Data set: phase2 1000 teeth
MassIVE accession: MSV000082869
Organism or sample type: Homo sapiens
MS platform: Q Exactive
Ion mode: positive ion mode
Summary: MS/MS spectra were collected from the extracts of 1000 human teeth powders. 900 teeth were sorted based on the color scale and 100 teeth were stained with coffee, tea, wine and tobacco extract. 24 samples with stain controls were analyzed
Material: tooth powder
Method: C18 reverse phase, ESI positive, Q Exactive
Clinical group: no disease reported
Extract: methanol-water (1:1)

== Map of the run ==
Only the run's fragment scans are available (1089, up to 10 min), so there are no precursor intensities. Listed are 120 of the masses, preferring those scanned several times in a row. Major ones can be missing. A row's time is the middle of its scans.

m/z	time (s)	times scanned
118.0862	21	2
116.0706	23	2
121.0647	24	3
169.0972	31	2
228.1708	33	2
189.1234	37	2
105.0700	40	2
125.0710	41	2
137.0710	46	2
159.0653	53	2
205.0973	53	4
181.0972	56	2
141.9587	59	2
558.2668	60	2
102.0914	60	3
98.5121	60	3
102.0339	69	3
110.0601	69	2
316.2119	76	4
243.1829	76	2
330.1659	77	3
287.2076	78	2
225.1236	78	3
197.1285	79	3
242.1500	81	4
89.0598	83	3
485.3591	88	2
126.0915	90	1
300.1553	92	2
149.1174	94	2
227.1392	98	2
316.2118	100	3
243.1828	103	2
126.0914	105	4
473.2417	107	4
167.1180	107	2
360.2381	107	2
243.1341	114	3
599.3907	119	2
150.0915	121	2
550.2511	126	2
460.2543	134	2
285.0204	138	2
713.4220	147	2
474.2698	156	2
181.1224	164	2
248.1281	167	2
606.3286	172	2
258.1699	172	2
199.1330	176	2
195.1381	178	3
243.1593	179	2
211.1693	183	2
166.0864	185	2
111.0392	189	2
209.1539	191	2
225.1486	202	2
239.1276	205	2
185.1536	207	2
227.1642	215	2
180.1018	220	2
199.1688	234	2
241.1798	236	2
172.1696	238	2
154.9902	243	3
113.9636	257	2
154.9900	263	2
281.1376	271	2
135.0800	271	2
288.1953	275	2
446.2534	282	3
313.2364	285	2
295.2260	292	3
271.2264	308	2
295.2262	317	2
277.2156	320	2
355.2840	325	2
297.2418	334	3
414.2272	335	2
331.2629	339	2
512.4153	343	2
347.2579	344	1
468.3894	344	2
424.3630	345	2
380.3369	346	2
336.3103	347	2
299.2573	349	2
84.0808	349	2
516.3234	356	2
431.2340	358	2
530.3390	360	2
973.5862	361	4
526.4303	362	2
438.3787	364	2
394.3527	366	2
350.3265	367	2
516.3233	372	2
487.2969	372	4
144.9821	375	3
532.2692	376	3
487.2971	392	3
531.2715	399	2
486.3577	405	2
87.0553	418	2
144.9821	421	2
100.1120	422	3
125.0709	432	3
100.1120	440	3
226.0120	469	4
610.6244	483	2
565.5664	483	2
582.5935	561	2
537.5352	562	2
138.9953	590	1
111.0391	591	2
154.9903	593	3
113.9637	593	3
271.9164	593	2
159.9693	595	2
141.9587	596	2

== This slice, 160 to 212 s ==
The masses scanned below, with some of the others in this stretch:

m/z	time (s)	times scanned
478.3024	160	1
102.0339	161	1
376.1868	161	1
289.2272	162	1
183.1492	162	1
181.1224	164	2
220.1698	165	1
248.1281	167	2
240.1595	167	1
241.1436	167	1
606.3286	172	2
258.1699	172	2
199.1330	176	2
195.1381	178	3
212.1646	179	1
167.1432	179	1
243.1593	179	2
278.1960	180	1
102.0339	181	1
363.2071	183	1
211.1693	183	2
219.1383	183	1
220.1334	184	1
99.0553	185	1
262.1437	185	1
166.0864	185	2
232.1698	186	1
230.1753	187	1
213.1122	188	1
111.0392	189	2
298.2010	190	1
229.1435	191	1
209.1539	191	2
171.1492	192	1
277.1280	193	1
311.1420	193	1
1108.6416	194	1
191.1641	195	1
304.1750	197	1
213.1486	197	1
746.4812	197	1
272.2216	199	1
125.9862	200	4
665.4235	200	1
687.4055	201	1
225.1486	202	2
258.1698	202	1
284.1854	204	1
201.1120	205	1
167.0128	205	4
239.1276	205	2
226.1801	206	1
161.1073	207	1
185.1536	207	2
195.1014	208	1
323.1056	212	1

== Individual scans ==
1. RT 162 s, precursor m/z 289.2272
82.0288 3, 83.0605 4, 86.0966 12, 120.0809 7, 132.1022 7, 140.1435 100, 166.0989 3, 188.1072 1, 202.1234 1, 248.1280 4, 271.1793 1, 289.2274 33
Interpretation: C18H28N2O, seen as [M+H]+; assigned to Bupivacaine, CCCCN1CCCCC1C(=O)Nc1c(C)cccc1C. Estimated probability 0.97.
Chance of each structure for C18H28N2O [M+H]+: Bupivacaine, CCCCN1CCCCC1C(=O)Nc1c(C)cccc1C 0.97; none of these 0.03
Fragment ions: 289.2274 C18H29N2O+ precursor; 140.1435 C9H18N+; 120.0809 C8H10N+; 86.0966 C5H12N+; 83.0605 C4H7N2+

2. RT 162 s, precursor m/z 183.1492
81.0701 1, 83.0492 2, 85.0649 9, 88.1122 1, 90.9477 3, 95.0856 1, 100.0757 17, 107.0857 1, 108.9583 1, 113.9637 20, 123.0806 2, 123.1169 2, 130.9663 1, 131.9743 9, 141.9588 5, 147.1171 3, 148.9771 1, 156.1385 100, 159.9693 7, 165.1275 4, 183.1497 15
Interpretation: C10H19N2O+; most likely C10H18N2O as [M+H]+. No structure assigned. Estimated probability 0.93.
Fragment ions: 183.1497 C10H19N2O+ precursor; 156.1385 C9H18NO+ (loss of HCN); 100.0757 C5H10NO+ (loss of C5H9N); 85.0649 C5H9O+ (loss of C5H10N2)

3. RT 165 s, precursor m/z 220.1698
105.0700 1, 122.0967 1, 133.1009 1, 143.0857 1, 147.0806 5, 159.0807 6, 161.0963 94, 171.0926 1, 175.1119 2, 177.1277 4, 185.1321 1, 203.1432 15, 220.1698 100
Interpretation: Ion formula C14H22NO+; adduct and structure open. Estimated probability 1.00.
Fragment ions: 220.1698 C14H22NO+ precursor; 203.1432 C14H19O+ (loss of NH3); 161.0963 C11H13O+ (loss of C3H9N); 147.0806 C10H11O+ (loss of C4H11N)

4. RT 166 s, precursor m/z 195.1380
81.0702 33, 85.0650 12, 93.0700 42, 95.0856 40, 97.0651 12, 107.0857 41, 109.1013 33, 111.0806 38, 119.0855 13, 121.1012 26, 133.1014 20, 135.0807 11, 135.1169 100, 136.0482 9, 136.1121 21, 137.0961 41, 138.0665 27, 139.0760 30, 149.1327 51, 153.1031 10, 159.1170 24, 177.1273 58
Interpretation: Ion formula C12H19O2+; adduct and structure open. Estimated probability 1.00.
Fragment ions: 177.1273 C12H17O+ (loss of H2O); 159.1170 C12H15+ (loss of 2 H2O); 149.1327 C11H17+ (loss of CH2O2); 139.0760 C8H11O2+ (loss of C4H8); 137.0961 C9H13O+ (loss of C3H6O); 135.1169 C10H15+ (loss of C2H4O2); 135.0807 C9H11O+ (loss of C3H8O); 133.1014 C10H13+ (loss of C2H6O2); 121.1012 C9H13+ (loss of C3H6O2); 119.0855 C9H11+ (loss of C3H8O2); 111.0806 C7H11O+ (loss of C5H8O); 109.1013 C8H13+ (loss of C4H6O2); 107.0857 C8H11+ (loss of C4H8O2); 97.0651 C6H9O+ (loss of C6H10O); 95.0856 C7H11+; 93.0700 C7H9+; 85.0650 C5H9O+; 81.0702 C6H9+

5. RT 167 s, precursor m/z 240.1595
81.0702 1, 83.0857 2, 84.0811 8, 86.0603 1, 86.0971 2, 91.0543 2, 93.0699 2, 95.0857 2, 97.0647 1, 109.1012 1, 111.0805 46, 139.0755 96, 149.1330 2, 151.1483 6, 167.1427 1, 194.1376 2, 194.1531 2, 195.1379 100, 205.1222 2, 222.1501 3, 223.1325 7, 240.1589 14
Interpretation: Ion formula C13H22NO3+; adduct and structure open. Estimated probability 0.99.
Fragment ions: 240.1589 C13H22NO3+ precursor; 223.1325 C13H19O3+ (loss of NH3); 195.1379 C12H19O2+ (loss of CH3NO); 151.1483 C11H19+ (loss of C2H3NO3); 139.0755 C8H11O2+; 111.0805 C7H11O+; 84.0811 C5H10N+

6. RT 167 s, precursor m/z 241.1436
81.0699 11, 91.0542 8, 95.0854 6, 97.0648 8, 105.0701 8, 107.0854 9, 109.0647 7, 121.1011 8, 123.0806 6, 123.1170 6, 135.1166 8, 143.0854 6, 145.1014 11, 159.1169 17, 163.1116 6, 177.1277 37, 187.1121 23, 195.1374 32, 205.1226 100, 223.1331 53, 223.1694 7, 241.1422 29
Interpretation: Ion formula C13H21O4+; adduct and structure open. Estimated probability 1.00.
Fragment ions: 241.1422 C13H21O4+ precursor; 223.1331 C13H19O3+ (loss of H2O); 205.1226 C13H17O2+ (loss of 2 H2O); 195.1374 C12H19O2+ (loss of CH2O2); 187.1121 C13H15O+ (loss of 3 H2O); 177.1277 C12H17O+ (loss of CH2O2 + H2O); 163.1116 C11H15O+ (loss of C2H6O3); 159.1169 C12H15+; 145.1014 C11H13+; 143.0854 C11H11+; 135.1166 C10H15+; 123.1170 C9H15+; 123.0806 C8H11O+; 121.1011 C9H13+; 109.0647 C7H9O+; 107.0854 C8H11+; 105.0701 C8H9+; 97.0648 C6H9O+; 95.0854 C7H11+; 91.0542 C7H7+; 81.0699 C6H9+

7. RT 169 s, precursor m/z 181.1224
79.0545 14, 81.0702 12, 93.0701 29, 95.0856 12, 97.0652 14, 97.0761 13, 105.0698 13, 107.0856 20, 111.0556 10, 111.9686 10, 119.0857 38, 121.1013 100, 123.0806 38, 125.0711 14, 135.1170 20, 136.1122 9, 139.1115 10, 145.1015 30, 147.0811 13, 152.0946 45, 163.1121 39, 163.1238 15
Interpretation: Ion formula C11H17O2+; adduct and structure open. Estimated probability 1.00.
Fragment ions: 163.1121 C11H15O+ (loss of H2O); 147.0811 C10H11O+; 145.1015 C11H13+ (loss of 2 H2O); 139.1115 C9H15O+ (loss of C2H2O); 135.1170 C10H15+ (loss of CH2O2); 123.0806 C8H11O+ (loss of C3H6O); 121.1013 C9H13+ (loss of C2H4O2); 119.0857 C9H11+ (loss of C2H6O2); 107.0856 C8H11+ (loss of C3H6O2); 105.0698 C8H9+ (loss of C3H8O2); 97.0652 C6H9O+ (loss of C5H8O); 95.0856 C7H11+ (loss of C4H6O2); 93.0701 C7H9+ (loss of C4H8O2); 81.0702 C6H9+; 79.0545 C6H7+

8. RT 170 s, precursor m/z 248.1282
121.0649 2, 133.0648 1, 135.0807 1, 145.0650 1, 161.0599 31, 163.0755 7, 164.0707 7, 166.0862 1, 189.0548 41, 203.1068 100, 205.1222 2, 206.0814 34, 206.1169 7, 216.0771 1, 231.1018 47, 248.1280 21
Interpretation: Ion formula C14H18NO3+; adduct and structure open. Estimated probability 1.00.
Fragment ions: 248.1280 C14H18NO3+ precursor; 231.1018 C14H15O3+ (loss of NH3); 206.1169 C12H16NO2+ (loss of C2H2O); 206.0814 C11H12NO3+ (loss of C3H6); 203.1068 C13H15O2+ (loss of CH3NO); 189.0548 C11H9O3+ (loss of C3H9N); 164.0707 C9H10NO2+ (loss of C5H8O); 163.0755 C10H11O2+ (loss of C4H7NO); 161.0599 C10H9O2+ (loss of C4H9NO)

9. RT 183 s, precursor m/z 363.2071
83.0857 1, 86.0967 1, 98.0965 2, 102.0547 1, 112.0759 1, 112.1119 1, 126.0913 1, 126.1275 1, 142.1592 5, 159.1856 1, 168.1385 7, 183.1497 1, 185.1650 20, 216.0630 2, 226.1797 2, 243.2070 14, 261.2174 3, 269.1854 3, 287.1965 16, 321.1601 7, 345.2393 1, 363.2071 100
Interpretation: Mass differences fit C3H6 to 321.1601. By mass alone: 168.1385 C10H18NO+, 142.1592 C9H20N+, 112.1119 C7H14N+, 112.0759 C6H10NO+, 98.0965 C6H12N+, 83.0857 C6H11+.

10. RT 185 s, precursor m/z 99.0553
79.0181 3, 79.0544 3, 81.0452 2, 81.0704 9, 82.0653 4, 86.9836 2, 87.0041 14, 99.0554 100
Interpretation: C4H7N2O+; most likely C4H6N2O as [M+H]+. No structure assigned.

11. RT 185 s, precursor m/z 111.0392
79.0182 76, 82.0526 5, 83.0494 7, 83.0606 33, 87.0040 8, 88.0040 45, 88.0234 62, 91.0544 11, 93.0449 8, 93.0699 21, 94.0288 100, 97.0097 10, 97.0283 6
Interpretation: Unassigned.

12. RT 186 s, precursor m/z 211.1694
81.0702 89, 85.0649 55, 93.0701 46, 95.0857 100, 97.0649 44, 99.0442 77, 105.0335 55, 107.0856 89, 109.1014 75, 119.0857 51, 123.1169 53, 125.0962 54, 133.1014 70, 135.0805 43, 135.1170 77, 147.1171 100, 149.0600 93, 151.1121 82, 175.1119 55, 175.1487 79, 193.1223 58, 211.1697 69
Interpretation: Mass differences fit 2 H2O to 175.1487. By mass alone: 151.1121 C10H15O+, 135.1170 C10H15+, 125.0962 C8H13O+, 123.1169 C9H15+, 109.1014 C8H13+, 107.0856 C8H11+, 99.0442 C5H7O2+, 97.0649 C6H9O+, 95.0857 C7H11+, 93.0701 C7H9+, 85.0649 C5H9O+, 81.0702 C6H9+.

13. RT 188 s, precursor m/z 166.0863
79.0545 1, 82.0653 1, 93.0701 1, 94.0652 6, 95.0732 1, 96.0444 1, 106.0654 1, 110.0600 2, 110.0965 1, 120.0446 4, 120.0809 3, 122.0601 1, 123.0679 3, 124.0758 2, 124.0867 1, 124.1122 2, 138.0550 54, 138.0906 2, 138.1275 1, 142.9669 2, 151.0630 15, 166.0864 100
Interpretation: Tentatively benzocaine, CCOC(=O)c1ccc(N)cc1 (C9H11NO2, [M+H]+). Estimated probability 0.65.
Chance of each structure for C9H11NO2 [M+H]+: benzocaine, CCOC(=O)c1ccc(N)cc1 0.65; Ethyl 3-aminobenzoate, CCOC(=O)c1cccc(N)c1 0.10; none of these 0.25
Fragment ions: 166.0864 C9H12NO2+ precursor; 151.0630 C8H9NO2+•; 138.0550 C7H8NO2+ (loss of C2H4); 120.0809 C8H10N+ (loss of CH2O2); 120.0446 C7H6NO+ (loss of C2H6O); 94.0652 C6H8N+ (loss of C3H4O2)

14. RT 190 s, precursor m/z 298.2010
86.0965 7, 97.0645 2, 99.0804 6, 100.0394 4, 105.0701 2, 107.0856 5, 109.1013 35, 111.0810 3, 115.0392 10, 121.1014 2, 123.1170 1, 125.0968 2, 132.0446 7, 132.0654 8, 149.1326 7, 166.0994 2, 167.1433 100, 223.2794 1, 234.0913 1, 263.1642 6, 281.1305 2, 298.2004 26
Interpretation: Tentative composition C16H28NO4+. Estimated probability 0.85.
Fragment ions: 298.2004 C16H28NO4+ precursor; 263.1642 C16H23O3+ (loss of H2O + NH3); 167.1433 C11H19O+; 149.1326 C11H17+; 132.0654 C5H10NO3+; 132.0446 C8H6NO+; 115.0392 C5H7O3+; 109.1013 C8H13+; 107.0856 C8H11+; 100.0394 C4H6NO2+; 99.0804 C6H11O+; 86.0965 C5H12N+

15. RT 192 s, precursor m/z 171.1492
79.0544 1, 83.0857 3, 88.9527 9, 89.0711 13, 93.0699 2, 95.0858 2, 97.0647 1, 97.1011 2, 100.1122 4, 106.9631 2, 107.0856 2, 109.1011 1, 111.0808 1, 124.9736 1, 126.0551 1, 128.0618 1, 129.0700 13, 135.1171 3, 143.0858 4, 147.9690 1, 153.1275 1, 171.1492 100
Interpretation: Tentative composition C9H19N2O+.

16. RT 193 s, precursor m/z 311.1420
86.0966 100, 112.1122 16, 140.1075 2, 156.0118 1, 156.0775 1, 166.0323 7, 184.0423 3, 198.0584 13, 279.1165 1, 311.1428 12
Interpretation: Tentative formulas, best first: C15H23N2O3S+ 0.88. If right, neutral C15H22N2O3S, [M+H]+. If C15H23N2O3S+: fragments: 198.0584 C9H12NO2S+, 166.0323 C8H8NOS+, 112.1122 C7H14N+, 86.0966 C5H12N+.

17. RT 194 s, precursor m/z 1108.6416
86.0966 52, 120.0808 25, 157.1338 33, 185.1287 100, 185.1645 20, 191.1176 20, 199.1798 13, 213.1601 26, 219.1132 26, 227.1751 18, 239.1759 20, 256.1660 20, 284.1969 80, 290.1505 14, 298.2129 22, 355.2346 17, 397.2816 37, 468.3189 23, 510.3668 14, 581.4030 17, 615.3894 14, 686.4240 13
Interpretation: By mass alone: 157.1338 C8H17N2O+, 120.0808 C8H10N+, 86.0966 C5H12N+. Commonly read as 120.0808 (phenylalanine immonium), 86.0966 (leucine or isoleucine immonium), though other structures fit.

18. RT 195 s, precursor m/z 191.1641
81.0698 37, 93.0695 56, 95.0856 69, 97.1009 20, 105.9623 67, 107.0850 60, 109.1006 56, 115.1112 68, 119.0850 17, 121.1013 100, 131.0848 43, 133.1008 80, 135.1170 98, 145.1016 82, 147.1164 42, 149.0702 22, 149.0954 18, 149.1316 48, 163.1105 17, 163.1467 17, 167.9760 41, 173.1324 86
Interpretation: Not annotated.

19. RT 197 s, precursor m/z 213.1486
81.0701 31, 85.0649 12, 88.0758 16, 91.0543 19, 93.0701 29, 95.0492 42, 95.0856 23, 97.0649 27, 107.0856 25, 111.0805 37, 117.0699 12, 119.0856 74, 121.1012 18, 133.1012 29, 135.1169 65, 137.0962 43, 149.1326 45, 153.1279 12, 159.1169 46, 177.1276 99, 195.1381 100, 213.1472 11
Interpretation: C12H21O3+; most likely C12H20O3 as [M+H]+. No structure assigned. Estimated probability 0.88.
Fragment ions: 213.1472 C12H21O3+ precursor; 195.1381 C12H19O2+ (loss of H2O); 177.1276 C12H17O+ (loss of 2 H2O); 159.1169 C12H15+ (loss of 3 H2O); 153.1279 C10H17O+ (loss of C2H4O2); 149.1326 C11H17+ (loss of CH2O2 + H2O); 137.0962 C9H13O+ (loss of C3H8O2); 135.1169 C10H15+ (loss of C2H6O3); 133.1012 C10H13+; 121.1012 C9H13+ (loss of C3H8O3); 119.0856 C9H11+; 117.0699 C9H9+; 111.0805 C7H11O+; 107.0856 C8H11+; 97.0649 C6H9O+; 95.0856 C7H11+; 95.0492 C6H7O+; 93.0701 C7H9+; 91.0543 C7H7+; 85.0649 C5H9O+; 81.0701 C6H9+

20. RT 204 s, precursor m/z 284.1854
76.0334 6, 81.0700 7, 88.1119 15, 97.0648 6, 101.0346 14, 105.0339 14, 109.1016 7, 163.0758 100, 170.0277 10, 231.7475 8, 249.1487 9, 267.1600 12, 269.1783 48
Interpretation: Tentative composition C15H26NO4+. A better scan would help confirm this.

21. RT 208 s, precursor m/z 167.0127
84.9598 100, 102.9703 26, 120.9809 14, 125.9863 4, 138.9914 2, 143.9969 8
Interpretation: Reads as inorganic or metal-containing ion. Estimated probability 0.80.

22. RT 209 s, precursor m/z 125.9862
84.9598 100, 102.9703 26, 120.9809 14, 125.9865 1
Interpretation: Reads as calcium adduct ion (CaC3H4NO2+). Estimated probability 0.65.

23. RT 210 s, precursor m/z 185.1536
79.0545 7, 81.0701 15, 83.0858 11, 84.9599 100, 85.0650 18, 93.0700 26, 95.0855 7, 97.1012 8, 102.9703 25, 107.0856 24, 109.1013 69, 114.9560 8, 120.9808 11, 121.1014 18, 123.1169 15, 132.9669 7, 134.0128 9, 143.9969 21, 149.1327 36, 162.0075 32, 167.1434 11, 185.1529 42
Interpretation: C11H21O2+; most likely C11H20O2 as [M+H]+. No structure assigned. Estimated probability 0.89.
Fragment ions: 185.1529 C11H21O2+ precursor; 167.1434 C11H19O+ (loss of H2O); 149.1327 C11H17+ (loss of 2 H2O); 123.1169 C9H15+ (loss of C2H6O2); 121.1014 C9H13+; 109.1013 C8H13+ (loss of C3H8O2); 107.0856 C8H11+; 97.1012 C7H13+ (loss of C4H8O2); 95.0855 C7H11+ (loss of C4H10O2); 93.0700 C7H9+; 85.0650 C5H9O+; 83.0858 C6H11+; 81.0701 C6H9+; 79.0545 C6H7+

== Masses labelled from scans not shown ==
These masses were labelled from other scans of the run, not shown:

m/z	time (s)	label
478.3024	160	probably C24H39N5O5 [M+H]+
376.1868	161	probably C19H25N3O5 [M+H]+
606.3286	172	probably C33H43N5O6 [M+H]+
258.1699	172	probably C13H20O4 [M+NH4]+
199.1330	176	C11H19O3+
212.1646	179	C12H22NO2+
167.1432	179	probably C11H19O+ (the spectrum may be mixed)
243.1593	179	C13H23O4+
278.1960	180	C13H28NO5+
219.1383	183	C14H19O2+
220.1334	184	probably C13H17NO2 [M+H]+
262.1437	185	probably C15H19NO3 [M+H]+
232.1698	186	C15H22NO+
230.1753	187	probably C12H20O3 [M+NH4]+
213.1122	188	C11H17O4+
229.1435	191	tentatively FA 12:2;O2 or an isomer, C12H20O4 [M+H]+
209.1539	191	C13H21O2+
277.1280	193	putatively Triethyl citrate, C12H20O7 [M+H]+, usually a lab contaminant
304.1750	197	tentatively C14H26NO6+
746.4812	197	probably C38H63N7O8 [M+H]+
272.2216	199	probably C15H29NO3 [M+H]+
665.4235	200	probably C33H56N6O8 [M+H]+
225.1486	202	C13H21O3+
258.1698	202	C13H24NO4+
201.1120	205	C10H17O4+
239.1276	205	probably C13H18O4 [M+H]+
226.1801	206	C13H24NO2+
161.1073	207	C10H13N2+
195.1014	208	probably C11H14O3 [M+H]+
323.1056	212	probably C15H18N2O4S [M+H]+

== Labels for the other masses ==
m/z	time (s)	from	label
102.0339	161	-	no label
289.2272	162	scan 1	Bupivacaine, C18H28N2O [M+H]+
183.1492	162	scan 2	probably C10H18N2O [M+H]+
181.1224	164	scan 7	C11H17O2+
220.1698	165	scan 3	C14H22NO+
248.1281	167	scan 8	C14H18NO3+
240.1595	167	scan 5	C13H22NO3+
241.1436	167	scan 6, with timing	probably [M+H]+ of the molecule that gives 258.1699 (C13H20O4)
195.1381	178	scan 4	C12H19O2+
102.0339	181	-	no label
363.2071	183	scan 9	no label
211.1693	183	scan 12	no label
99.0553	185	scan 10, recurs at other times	probably C4H6N2O [M+H]+ (perhaps background, or a peak's tail)
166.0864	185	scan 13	tentatively benzocaine, C9H11NO2 [M+H]+
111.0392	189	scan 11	no label
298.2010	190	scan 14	tentatively C16H28NO4+
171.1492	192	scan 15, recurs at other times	tentatively C9H19N2O+ (perhaps background, or a peak's tail)
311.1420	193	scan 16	no label
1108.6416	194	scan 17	no label
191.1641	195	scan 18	no label
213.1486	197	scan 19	probably C12H20O3 [M+H]+
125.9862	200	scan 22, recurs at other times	probably a calcium adduct ion (perhaps background, or a peak's tail)
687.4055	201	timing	probably [M+Na]+ of the molecule that gives 665.4235 (C33H56N6O8)
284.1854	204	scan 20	tentatively C15H26NO4+
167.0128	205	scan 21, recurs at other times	probably an inorganic or metal-containing ion (perhaps background, or a peak's tail)
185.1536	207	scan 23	probably C11H20O2 [M+H]+

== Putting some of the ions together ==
- At 172 s, 2 masses probably come from one molecule, C13H20O4: 258.1699 [M+NH4]+ and 241.1436 [M+H]+.
- At 200 s, 2 masses probably come from one molecule, C33H56N6O8: 665.4235 [M+H]+ and 687.4055 [M+Na]+.